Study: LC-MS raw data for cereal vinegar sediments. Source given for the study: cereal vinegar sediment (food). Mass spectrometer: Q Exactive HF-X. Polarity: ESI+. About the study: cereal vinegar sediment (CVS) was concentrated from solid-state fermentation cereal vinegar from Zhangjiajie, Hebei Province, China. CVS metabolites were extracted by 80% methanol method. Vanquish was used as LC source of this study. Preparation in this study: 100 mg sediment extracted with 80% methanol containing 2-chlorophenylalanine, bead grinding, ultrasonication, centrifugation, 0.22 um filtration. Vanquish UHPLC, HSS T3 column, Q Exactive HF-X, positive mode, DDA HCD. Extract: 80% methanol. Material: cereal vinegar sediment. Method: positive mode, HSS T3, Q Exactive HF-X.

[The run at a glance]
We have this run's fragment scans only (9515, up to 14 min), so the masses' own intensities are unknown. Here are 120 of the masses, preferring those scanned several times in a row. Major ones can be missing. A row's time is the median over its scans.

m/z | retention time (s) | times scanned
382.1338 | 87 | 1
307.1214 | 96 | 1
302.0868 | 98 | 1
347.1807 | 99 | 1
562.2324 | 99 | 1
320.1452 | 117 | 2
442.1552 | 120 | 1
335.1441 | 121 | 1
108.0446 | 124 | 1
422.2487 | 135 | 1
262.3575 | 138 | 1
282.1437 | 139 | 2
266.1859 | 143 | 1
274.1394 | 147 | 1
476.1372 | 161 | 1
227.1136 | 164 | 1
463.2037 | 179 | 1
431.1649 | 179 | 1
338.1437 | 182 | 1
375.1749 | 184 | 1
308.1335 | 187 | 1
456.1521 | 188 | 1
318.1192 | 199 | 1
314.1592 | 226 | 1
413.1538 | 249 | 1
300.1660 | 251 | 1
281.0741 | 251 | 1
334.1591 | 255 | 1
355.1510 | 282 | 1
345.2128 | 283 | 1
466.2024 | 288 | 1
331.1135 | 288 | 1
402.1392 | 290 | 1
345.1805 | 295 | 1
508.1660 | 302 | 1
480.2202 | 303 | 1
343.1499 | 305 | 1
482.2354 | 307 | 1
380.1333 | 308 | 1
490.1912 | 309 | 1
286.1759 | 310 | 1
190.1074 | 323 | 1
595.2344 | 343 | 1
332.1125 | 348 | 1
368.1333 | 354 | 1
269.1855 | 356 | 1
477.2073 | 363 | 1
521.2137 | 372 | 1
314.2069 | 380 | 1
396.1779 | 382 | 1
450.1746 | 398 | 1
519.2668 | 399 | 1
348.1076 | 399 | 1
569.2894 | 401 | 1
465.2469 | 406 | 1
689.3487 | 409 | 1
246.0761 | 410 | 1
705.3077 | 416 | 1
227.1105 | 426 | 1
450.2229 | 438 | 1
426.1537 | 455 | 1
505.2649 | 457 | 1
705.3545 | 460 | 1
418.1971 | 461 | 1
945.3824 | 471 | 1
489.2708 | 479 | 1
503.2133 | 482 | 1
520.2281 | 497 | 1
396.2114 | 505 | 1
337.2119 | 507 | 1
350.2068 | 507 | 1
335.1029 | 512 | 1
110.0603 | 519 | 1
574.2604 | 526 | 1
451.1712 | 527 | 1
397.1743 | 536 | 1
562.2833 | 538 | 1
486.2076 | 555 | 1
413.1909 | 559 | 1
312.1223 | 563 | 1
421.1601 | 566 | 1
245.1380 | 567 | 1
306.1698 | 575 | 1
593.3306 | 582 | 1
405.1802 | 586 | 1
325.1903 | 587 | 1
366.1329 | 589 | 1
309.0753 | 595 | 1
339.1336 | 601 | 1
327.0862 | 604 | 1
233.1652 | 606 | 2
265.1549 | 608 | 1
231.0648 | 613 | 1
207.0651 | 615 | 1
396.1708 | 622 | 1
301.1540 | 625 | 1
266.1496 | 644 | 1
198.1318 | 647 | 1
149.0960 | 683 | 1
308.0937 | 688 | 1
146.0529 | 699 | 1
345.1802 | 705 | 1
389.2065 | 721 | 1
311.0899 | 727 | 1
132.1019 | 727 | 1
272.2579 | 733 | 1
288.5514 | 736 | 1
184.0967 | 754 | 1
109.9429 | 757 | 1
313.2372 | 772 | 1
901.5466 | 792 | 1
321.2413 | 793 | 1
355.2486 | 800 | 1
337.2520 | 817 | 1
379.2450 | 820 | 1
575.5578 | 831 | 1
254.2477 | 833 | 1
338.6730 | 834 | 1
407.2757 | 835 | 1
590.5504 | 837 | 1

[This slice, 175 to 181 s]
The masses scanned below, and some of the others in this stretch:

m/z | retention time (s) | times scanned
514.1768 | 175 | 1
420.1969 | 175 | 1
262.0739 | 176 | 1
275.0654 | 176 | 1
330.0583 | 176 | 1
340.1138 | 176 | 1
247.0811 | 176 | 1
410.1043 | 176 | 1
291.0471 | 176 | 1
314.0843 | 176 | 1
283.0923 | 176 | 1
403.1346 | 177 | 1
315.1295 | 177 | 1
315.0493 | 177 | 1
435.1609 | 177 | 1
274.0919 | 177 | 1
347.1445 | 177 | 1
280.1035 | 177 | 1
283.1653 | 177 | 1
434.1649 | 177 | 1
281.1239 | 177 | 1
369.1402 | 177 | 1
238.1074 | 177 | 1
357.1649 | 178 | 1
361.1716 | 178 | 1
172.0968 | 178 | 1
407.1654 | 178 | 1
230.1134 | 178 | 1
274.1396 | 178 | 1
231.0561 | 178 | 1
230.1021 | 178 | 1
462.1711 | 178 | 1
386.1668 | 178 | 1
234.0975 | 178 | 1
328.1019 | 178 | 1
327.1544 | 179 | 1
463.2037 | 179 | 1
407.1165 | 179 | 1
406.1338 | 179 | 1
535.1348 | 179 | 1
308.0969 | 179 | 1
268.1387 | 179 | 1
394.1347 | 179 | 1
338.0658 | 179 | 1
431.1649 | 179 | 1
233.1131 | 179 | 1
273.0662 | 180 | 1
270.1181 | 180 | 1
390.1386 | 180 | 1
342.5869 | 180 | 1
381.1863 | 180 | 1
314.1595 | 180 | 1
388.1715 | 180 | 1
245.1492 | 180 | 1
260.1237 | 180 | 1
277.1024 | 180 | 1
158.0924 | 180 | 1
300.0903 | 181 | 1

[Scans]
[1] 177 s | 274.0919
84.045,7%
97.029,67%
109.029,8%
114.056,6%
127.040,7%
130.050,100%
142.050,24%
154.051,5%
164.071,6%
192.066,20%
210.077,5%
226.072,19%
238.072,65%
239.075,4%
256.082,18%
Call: The ion is C11H16NO7+.
Annotated peaks:
  256.082 = C11H14NO6+
  238.072 = C11H12NO5+
  226.072 = C10H12NO5+
  210.077 = C10H12NO4+
  192.066 = C10H10NO3+
  164.071 = C9H10NO2+
  154.051 = C7H8NO3+
  142.050 = C6H8NO3+
  130.050 = C5H8NO3+
  127.040 = C6H7O3+
  114.056 = C5H8NO2+
  109.029 = C6H5O2+
  97.029 = C5H5O2+
  84.045 = C4H6NO+

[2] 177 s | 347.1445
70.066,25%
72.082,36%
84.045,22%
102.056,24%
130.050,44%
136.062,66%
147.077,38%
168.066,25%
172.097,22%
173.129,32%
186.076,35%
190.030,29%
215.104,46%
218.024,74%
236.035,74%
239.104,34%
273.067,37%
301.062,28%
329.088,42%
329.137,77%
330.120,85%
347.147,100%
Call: Best ion formula, uncertain: C14H23N2O8+. This scan alone may not settle the call.
Annotated peaks:
  347.147 = precursor
  330.120 = C14H20NO8+
  239.104 = C11H15N2O4+
  215.104 = C9H15N2O4+
  186.076 = C8H12NO4+
  173.129 = C8H17N2O2+
  172.097 = C8H14NO3+
  168.066 = C8H10NO3+
  147.077 = C5H11N2O3+
  130.050 = C5H8NO3+
  102.056 = C4H8NO2+
  84.045 = C4H6NO+
  72.082 = C4H10N+
  70.066 = C4H8N+

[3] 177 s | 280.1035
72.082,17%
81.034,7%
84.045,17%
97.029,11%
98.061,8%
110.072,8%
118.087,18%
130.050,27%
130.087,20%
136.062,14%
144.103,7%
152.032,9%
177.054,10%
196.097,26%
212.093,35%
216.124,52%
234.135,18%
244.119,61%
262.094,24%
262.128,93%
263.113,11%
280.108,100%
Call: Mass differences fit H2O to 262.094. Fragments with one fitting formula: 144.103 C7H14NO2+, 136.062 C5H6N5+, 130.087 C6H12NO2+, 130.050 C5H8NO3+, 118.087 C5H12NO2+, 110.072 C5H8N3+, 98.061 C5H8NO+, 97.029 C5H5O2+, 84.045 C4H6NO+, 81.034 C5H5O+, 72.082 C4H10N+. Often a marker: 84.045 (glutamate or glutamine fragment); isomers are possible. No formula scored well. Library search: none.

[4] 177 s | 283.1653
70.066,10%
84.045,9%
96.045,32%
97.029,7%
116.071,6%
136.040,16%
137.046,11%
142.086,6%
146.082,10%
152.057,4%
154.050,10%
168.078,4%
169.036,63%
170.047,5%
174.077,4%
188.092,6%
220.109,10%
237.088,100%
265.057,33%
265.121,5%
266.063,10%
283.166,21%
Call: Fragments with one fitting formula: 154.050 C7H8NO3+, 146.082 C6H12NO3+, 116.071 C5H10NO2+, 97.029 C5H5O2+, 96.045 C5H6NO+, 84.045 C4H6NO+, 70.066 C4H8N+. No formula scored well. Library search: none.

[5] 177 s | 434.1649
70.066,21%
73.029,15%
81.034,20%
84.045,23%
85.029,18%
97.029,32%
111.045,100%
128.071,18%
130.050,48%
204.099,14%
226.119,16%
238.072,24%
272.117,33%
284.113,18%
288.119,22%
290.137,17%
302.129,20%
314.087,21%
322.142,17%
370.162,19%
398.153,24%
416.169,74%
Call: Fragments with one fitting formula: 130.050 C5H8NO3+, 128.071 C6H10NO2+, 111.045 C6H7O2+, 97.029 C5H5O2+, 85.029 C4H5O2+, 84.045 C4H6NO+, 81.034 C5H5O+, 73.029 C3H5O2+, 70.066 C4H8N+. Often a marker: 84.045 (glutamate or glutamine fragment), 70.066 (proline immonium); isomers are possible. No formula scored well. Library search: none.

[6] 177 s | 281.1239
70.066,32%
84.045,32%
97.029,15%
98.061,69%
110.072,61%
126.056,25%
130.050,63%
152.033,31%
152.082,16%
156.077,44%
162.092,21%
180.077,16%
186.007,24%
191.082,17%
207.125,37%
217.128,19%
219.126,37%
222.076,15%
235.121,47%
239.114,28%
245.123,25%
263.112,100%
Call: Mass differences fit C2H2O to 239.114, CH2O2 to 235.121, C2H2O3 to 207.125, C5H7NO3 to 152.082. Fragments with one fitting formula: 156.077 C6H10N3O2+, 152.082 C7H10N3O+, 130.050 C5H8NO3+, 126.056 C6H8NO2+, 110.072 C5H8N3+, 98.061 C5H8NO+, 84.045 C4H6NO+, 70.066 C4H8N+. Often a marker: 110.072 (histidine immonium), 84.045 (glutamate or glutamine fragment), 70.066 (proline immonium); isomers are possible. No formula scored well. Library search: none.

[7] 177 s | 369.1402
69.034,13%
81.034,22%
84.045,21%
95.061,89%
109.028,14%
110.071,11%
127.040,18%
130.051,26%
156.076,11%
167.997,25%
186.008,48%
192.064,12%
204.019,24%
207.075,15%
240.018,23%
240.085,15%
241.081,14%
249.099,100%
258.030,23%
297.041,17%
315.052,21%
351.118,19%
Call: Best ion formula, uncertain: C15H21N4O7+. Another ion of the same compound would help confirm this.
Annotated peaks:
  240.085 = C9H12N4O4+•
  130.051 = C5H8NO3+
  127.040 = C6H7O3+
  110.071 = C5H8N3+
  109.028 = C6H5O2+
  95.061 = C5H7N2+
  84.045 = C4H6NO+
  81.034 = C5H5O+
  69.034 = C4H5O+

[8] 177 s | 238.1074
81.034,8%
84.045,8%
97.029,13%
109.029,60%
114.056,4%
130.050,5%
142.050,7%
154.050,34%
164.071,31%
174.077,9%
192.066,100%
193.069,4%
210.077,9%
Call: Likely formula C12H15NO4 ([M+H]+, ion C12H16NO4+).
Annotated peaks:
  210.077 = C10H12NO4+
  192.066 = C10H10NO3+
  174.077 = C7H12NO4+
  164.071 = C9H10NO2+
  154.050 = C7H8NO3+
  142.050 = C6H8NO3+
  130.050 = C5H8NO3+
  114.056 = C5H8NO2+
  109.029 = C6H5O2+
  97.029 = C5H5O2+
  84.045 = C4H6NO+
  81.034 = C5H5O+

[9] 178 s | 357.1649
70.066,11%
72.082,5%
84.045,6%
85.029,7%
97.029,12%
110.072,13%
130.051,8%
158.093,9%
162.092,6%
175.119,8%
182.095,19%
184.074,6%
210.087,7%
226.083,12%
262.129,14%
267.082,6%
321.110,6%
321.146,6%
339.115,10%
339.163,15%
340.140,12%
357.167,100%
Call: Mass differences fit NH3 to 340.140, 2 H2O to 321.146. Fragments with one fitting formula: 158.093 C6H12N3O2+, 130.051 C5H8NO3+, 110.072 C5H8N3+, 97.029 C5H5O2+, 85.029 C4H5O2+, 84.045 C4H6NO+, 72.082 C4H10N+, 70.066 C4H8N+. Often a marker: 110.072 (histidine immonium), 84.045 (glutamate or glutamine fragment), 70.066 (proline immonium); isomers are possible. No formula scored well. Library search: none.

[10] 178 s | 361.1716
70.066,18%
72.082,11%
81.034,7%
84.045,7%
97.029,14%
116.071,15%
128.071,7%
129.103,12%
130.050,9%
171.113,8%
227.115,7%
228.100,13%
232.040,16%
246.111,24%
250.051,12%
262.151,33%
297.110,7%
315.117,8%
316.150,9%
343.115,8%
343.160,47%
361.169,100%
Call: Fragments with one fitting formula: 130.050 C5H8NO3+, 129.103 C6H13N2O+, 128.071 C6H10NO2+, 116.071 C5H10NO2+, 97.029 C5H5O2+, 84.045 C4H6NO+, 81.034 C5H5O+, 72.082 C4H10N+, 70.066 C4H8N+. Often a marker: 84.045 (glutamate or glutamine fragment), 70.066 (proline immonium); isomers are possible. No formula scored well. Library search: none.

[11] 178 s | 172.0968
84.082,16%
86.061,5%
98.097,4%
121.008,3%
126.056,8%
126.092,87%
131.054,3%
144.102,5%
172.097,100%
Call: The ion is C8H14NO3+.
Annotated peaks:
  172.097 = precursor
  144.102 = C7H14NO2+
  126.092 = C7H12NO+
  126.056 = C6H8NO2+
  98.097 = C6H12N+
  86.061 = C4H8NO+
  84.082 = C5H10N+

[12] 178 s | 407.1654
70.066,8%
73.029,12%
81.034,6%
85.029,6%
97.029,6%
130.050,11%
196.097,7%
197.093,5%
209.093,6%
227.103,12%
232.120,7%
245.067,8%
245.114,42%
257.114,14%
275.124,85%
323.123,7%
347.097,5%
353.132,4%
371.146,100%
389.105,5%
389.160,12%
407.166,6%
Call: Likely formula C16H26N2O10 ([M+H]+, ion C16H27N2O10+).
Annotated peaks:
  407.166 = precursor
  371.146 = C16H23N2O8+
  275.124 = C11H19N2O6+
  257.114 = C11H17N2O5+
  245.114 = C10H17N2O5+
  245.067 = C10H13O7+
  232.120 = C10H18NO5+
  227.103 = C10H15N2O4+
  209.093 = C10H13N2O3+
  197.093 = C9H13N2O3+
  196.097 = C10H14NO3+
  130.050 = C5H8NO3+
  97.029 = C5H5O2+
  85.029 = C4H5O2+
  81.034 = C5H5O+
  73.029 = C3H5O2+
  70.066 = C4H8N+

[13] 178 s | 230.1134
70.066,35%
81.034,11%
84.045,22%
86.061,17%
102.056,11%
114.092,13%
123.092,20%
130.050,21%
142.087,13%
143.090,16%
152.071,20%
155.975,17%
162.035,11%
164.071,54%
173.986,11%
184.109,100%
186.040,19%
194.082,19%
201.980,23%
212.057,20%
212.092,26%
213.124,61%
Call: Likely formula C9H15N3O4 ([M+H]+, ion C9H16N3O4+).

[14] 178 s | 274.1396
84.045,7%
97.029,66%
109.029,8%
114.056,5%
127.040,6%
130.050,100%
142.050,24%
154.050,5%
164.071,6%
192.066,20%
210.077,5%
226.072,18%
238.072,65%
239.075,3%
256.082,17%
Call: Best ion formula, uncertain: C11H20N3O5+. Another ion of the same compound would help confirm this.
Annotated peaks:
  210.077 = C10H12NO4+
  192.066 = C10H10NO3+
  164.071 = C9H10NO2+
  154.050 = C7H8NO3+
  142.050 = C6H8NO3+
  130.050 = C5H8NO3+
  127.040 = C6H7O3+
  114.056 = C5H8NO2+
  109.029 = C6H5O2+
  97.029 = C5H5O2+
  84.045 = C4H6NO+

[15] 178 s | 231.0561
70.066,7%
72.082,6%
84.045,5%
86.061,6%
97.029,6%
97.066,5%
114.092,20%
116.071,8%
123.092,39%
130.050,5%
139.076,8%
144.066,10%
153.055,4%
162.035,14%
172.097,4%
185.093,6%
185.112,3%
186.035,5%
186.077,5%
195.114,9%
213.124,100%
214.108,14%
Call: Fragments with one fitting formula: 144.066 C6H10NO3+, 130.050 C5H8NO3+, 116.071 C5H10NO2+, 86.061 C4H8NO+, 84.045 C4H6NO+, 72.082 C4H10N+, 70.066 C4H8N+. No formula scored well. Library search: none.

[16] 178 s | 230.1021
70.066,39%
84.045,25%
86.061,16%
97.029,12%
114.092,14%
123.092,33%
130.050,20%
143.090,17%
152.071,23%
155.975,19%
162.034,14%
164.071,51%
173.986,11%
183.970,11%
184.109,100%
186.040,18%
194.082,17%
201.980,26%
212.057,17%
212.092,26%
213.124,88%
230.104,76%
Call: Best ion formula, uncertain: C10H16NO5+.

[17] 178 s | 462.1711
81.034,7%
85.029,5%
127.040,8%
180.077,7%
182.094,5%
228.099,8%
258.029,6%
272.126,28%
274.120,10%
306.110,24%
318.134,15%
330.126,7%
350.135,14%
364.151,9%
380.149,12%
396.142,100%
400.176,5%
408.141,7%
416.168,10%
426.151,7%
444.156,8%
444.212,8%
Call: Best ion formula, uncertain: C18H28N3O11+. Another ion of the same compound would help confirm this.
Annotated peaks:
  416.168 = C17H26N3O9+
  408.141 = C18H22N3O8+
  396.142 = C17H22N3O8+
  364.151 = C17H22N3O6+
  350.135 = C16H20N3O6+
  318.134 = C17H20NO5+
  306.110 = C16H18O6+•
  272.126 = C11H18N3O5+
  228.099 = C9H14N3O4+
  180.077 = C8H10N3O2+
  127.040 = C6H7O3+
  85.029 = C4H5O2+
  81.034 = C5H5O+

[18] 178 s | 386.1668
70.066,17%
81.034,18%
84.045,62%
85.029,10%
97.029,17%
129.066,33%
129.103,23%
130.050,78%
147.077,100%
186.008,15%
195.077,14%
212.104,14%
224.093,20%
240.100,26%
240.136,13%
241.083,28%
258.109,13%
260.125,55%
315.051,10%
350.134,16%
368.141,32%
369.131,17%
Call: Likely formula C15H23N5O7 ([M+H]+, ion C15H24N5O7+).
Annotated peaks:
  260.125 = C10H18N3O5+
  241.083 = C10H13N2O5+
  240.136 = C11H18N3O3+
  240.100 = C10H14N3O4+
  224.093 = C11H14NO4+
  212.104 = C9H14N3O3+
  195.077 = C9H11N2O3+
  147.077 = C5H11N2O3+
  130.050 = C5H8NO3+
  129.103 = C6H13N2O+
  129.066 = C5H9N2O2+
  97.029 = C5H5O2+
  85.029 = C4H5O2+
  84.045 = C4H6NO+
  81.034 = C5H5O+
  70.066 = C4H8N+

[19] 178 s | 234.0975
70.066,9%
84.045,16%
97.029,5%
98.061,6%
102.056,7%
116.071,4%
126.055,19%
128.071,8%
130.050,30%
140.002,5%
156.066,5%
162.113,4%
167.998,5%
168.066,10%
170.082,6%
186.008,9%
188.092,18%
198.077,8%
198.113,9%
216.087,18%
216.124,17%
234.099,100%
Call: The ion is C9H16NO6+.
Chance of each structure for C9H17NO7 [M+H-H2O]+:
  CC(NC(C=O)C(O)C(O)C(O)CO)C(=O)O 0.10
  not listed 0.90
Annotated peaks:
  234.099 = precursor
  216.087 = C9H14NO5+
  198.077 = C9H12NO4+
  188.092 = C8H14NO4+
  170.082 = C8H12NO3+
  168.066 = C8H10NO3+
  162.113 = C7H16NO3+
  156.066 = C7H10NO3+
  130.050 = C5H8NO3+
  128.071 = C6H10NO2+
  126.055 = C6H8NO2+
  116.071 = C5H10NO2+
  102.056 = C4H8NO2+
  98.061 = C5H8NO+
  97.029 = C5H5O2+
  84.045 = C4H6NO+
  70.066 = C4H8N+

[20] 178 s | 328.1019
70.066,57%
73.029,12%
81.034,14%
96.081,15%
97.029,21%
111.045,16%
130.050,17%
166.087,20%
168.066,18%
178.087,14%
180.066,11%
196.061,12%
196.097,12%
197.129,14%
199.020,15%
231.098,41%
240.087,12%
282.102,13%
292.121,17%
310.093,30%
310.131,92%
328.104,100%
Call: Best ion formula, uncertain: C14H18NO8+. This spectrum alone may not be enough to confirm it.
Chance of each structure for C14H17NO8 [M+H]+:
  O=C(O)CCC(NC(Cc1ccc(O)c(O)c1)C(=O)O)C(=O)O 0.31
  not listed 0.69
Annotated peaks:
  328.104 = precursor
  310.093 = C14H16NO7+
  240.087 = C11H14NO5+
  196.097 = C10H14NO3+
  196.061 = C9H10NO4+
  180.066 = C9H10NO3+
  178.087 = C10H12NO2+
  168.066 = C8H10NO3+
  166.087 = C9H12NO2+
  130.050 = C5H8NO3+
  111.045 = C6H7O2+
  97.029 = C5H5O2+
  96.081 = C6H10N+
  81.034 = C5H5O+
  73.029 = C3H5O2+
  70.066 = C4H8N+

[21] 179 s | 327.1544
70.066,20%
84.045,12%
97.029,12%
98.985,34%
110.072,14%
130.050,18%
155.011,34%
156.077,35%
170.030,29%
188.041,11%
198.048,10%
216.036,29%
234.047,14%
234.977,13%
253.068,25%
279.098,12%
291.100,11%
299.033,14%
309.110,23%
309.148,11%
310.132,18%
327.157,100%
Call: Fragments with one fitting formula: 156.077 C6H10N3O2+, 130.050 C5H8NO3+, 110.072 C5H8N3+, 97.029 C5H5O2+, 84.045 C4H6NO+, 70.066 C4H8N+. Often a marker: 110.072 (histidine immonium), 84.045 (glutamate or glutamine fragment), 70.066 (proline immonium); isomers are possible. No formula scored well. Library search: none.

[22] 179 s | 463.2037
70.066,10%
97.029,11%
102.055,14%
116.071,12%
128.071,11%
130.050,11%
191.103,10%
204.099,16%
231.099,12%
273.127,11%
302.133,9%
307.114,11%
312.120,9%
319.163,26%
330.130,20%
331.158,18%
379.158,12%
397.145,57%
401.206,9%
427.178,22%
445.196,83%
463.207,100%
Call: Mass differences fit H2O to 445.196. Fragments with one fitting formula: 130.050 C5H8NO3+, 128.071 C6H10NO2+, 116.071 C5H10NO2+, 102.055 C4H8NO2+, 97.029 C5H5O2+, 70.066 C4H8N+. No formula scored well. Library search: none.

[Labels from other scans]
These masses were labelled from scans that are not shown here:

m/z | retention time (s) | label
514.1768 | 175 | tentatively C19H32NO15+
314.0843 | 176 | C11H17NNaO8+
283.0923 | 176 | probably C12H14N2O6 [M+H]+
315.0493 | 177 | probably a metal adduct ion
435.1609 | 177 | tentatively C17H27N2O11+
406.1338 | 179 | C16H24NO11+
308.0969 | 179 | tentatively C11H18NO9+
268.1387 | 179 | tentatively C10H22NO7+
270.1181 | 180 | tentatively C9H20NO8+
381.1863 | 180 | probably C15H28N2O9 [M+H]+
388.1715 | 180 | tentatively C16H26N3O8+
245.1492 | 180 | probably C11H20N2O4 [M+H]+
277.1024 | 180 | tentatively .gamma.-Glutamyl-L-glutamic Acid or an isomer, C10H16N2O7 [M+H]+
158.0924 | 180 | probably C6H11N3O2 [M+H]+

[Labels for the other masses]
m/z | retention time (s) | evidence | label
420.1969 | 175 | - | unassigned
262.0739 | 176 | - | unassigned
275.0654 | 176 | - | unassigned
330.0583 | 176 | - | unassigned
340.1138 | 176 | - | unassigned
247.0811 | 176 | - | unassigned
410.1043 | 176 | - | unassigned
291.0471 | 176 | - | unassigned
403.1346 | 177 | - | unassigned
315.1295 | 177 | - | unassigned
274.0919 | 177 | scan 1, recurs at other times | C11H16NO7+ (perhaps background, or a peak's tail)
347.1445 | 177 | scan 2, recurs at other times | tentatively C14H23N2O8+ (perhaps background, or a peak's tail)
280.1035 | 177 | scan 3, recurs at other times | unassigned (perhaps background, or a peak's tail)
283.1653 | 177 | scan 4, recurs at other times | unassigned (perhaps background, or a peak's tail)
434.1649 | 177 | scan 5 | unassigned
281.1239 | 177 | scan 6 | unassigned
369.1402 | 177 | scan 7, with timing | probably [M+H-NH3]+ of the molecule that gives 386.1668 (C15H23N5O7)
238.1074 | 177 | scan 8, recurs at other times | probably C12H15NO4 [M+H]+ (perhaps background, or a peak's tail)
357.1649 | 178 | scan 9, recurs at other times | unassigned (perhaps background, or a peak's tail)
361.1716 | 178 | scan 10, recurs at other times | unassigned (perhaps background, or a peak's tail)
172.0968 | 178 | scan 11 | C8H14NO3+
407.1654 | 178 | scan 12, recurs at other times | probably C16H26N2O10 [M+H]+ (perhaps background, or a peak's tail)
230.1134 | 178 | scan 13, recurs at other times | probably C9H15N3O4 [M+H]+ (perhaps background, or a peak's tail)
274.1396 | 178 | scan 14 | tentatively C11H20N3O5+
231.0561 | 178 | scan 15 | unassigned
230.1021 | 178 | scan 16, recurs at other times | tentatively C10H16NO5+ (perhaps background, or a peak's tail)
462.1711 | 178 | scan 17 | tentatively C18H28N3O11+
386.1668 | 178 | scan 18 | probably C15H23N5O7 [M+H]+
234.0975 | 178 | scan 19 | C9H16NO6+
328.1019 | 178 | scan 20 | tentatively C14H18NO8+
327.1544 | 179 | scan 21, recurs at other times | unassigned (perhaps background, or a peak's tail)
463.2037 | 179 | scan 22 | unassigned
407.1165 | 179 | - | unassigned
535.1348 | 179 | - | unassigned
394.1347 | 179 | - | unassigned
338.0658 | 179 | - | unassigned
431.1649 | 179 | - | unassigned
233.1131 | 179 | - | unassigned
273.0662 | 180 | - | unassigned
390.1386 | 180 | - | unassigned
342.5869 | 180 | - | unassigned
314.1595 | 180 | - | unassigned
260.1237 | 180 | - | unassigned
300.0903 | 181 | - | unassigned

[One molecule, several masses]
- At 178 s, 2 masses probably come from one molecule, C15H23N5O7: 386.1668 [M+H]+ and 369.1402 [M+H-NH3]+.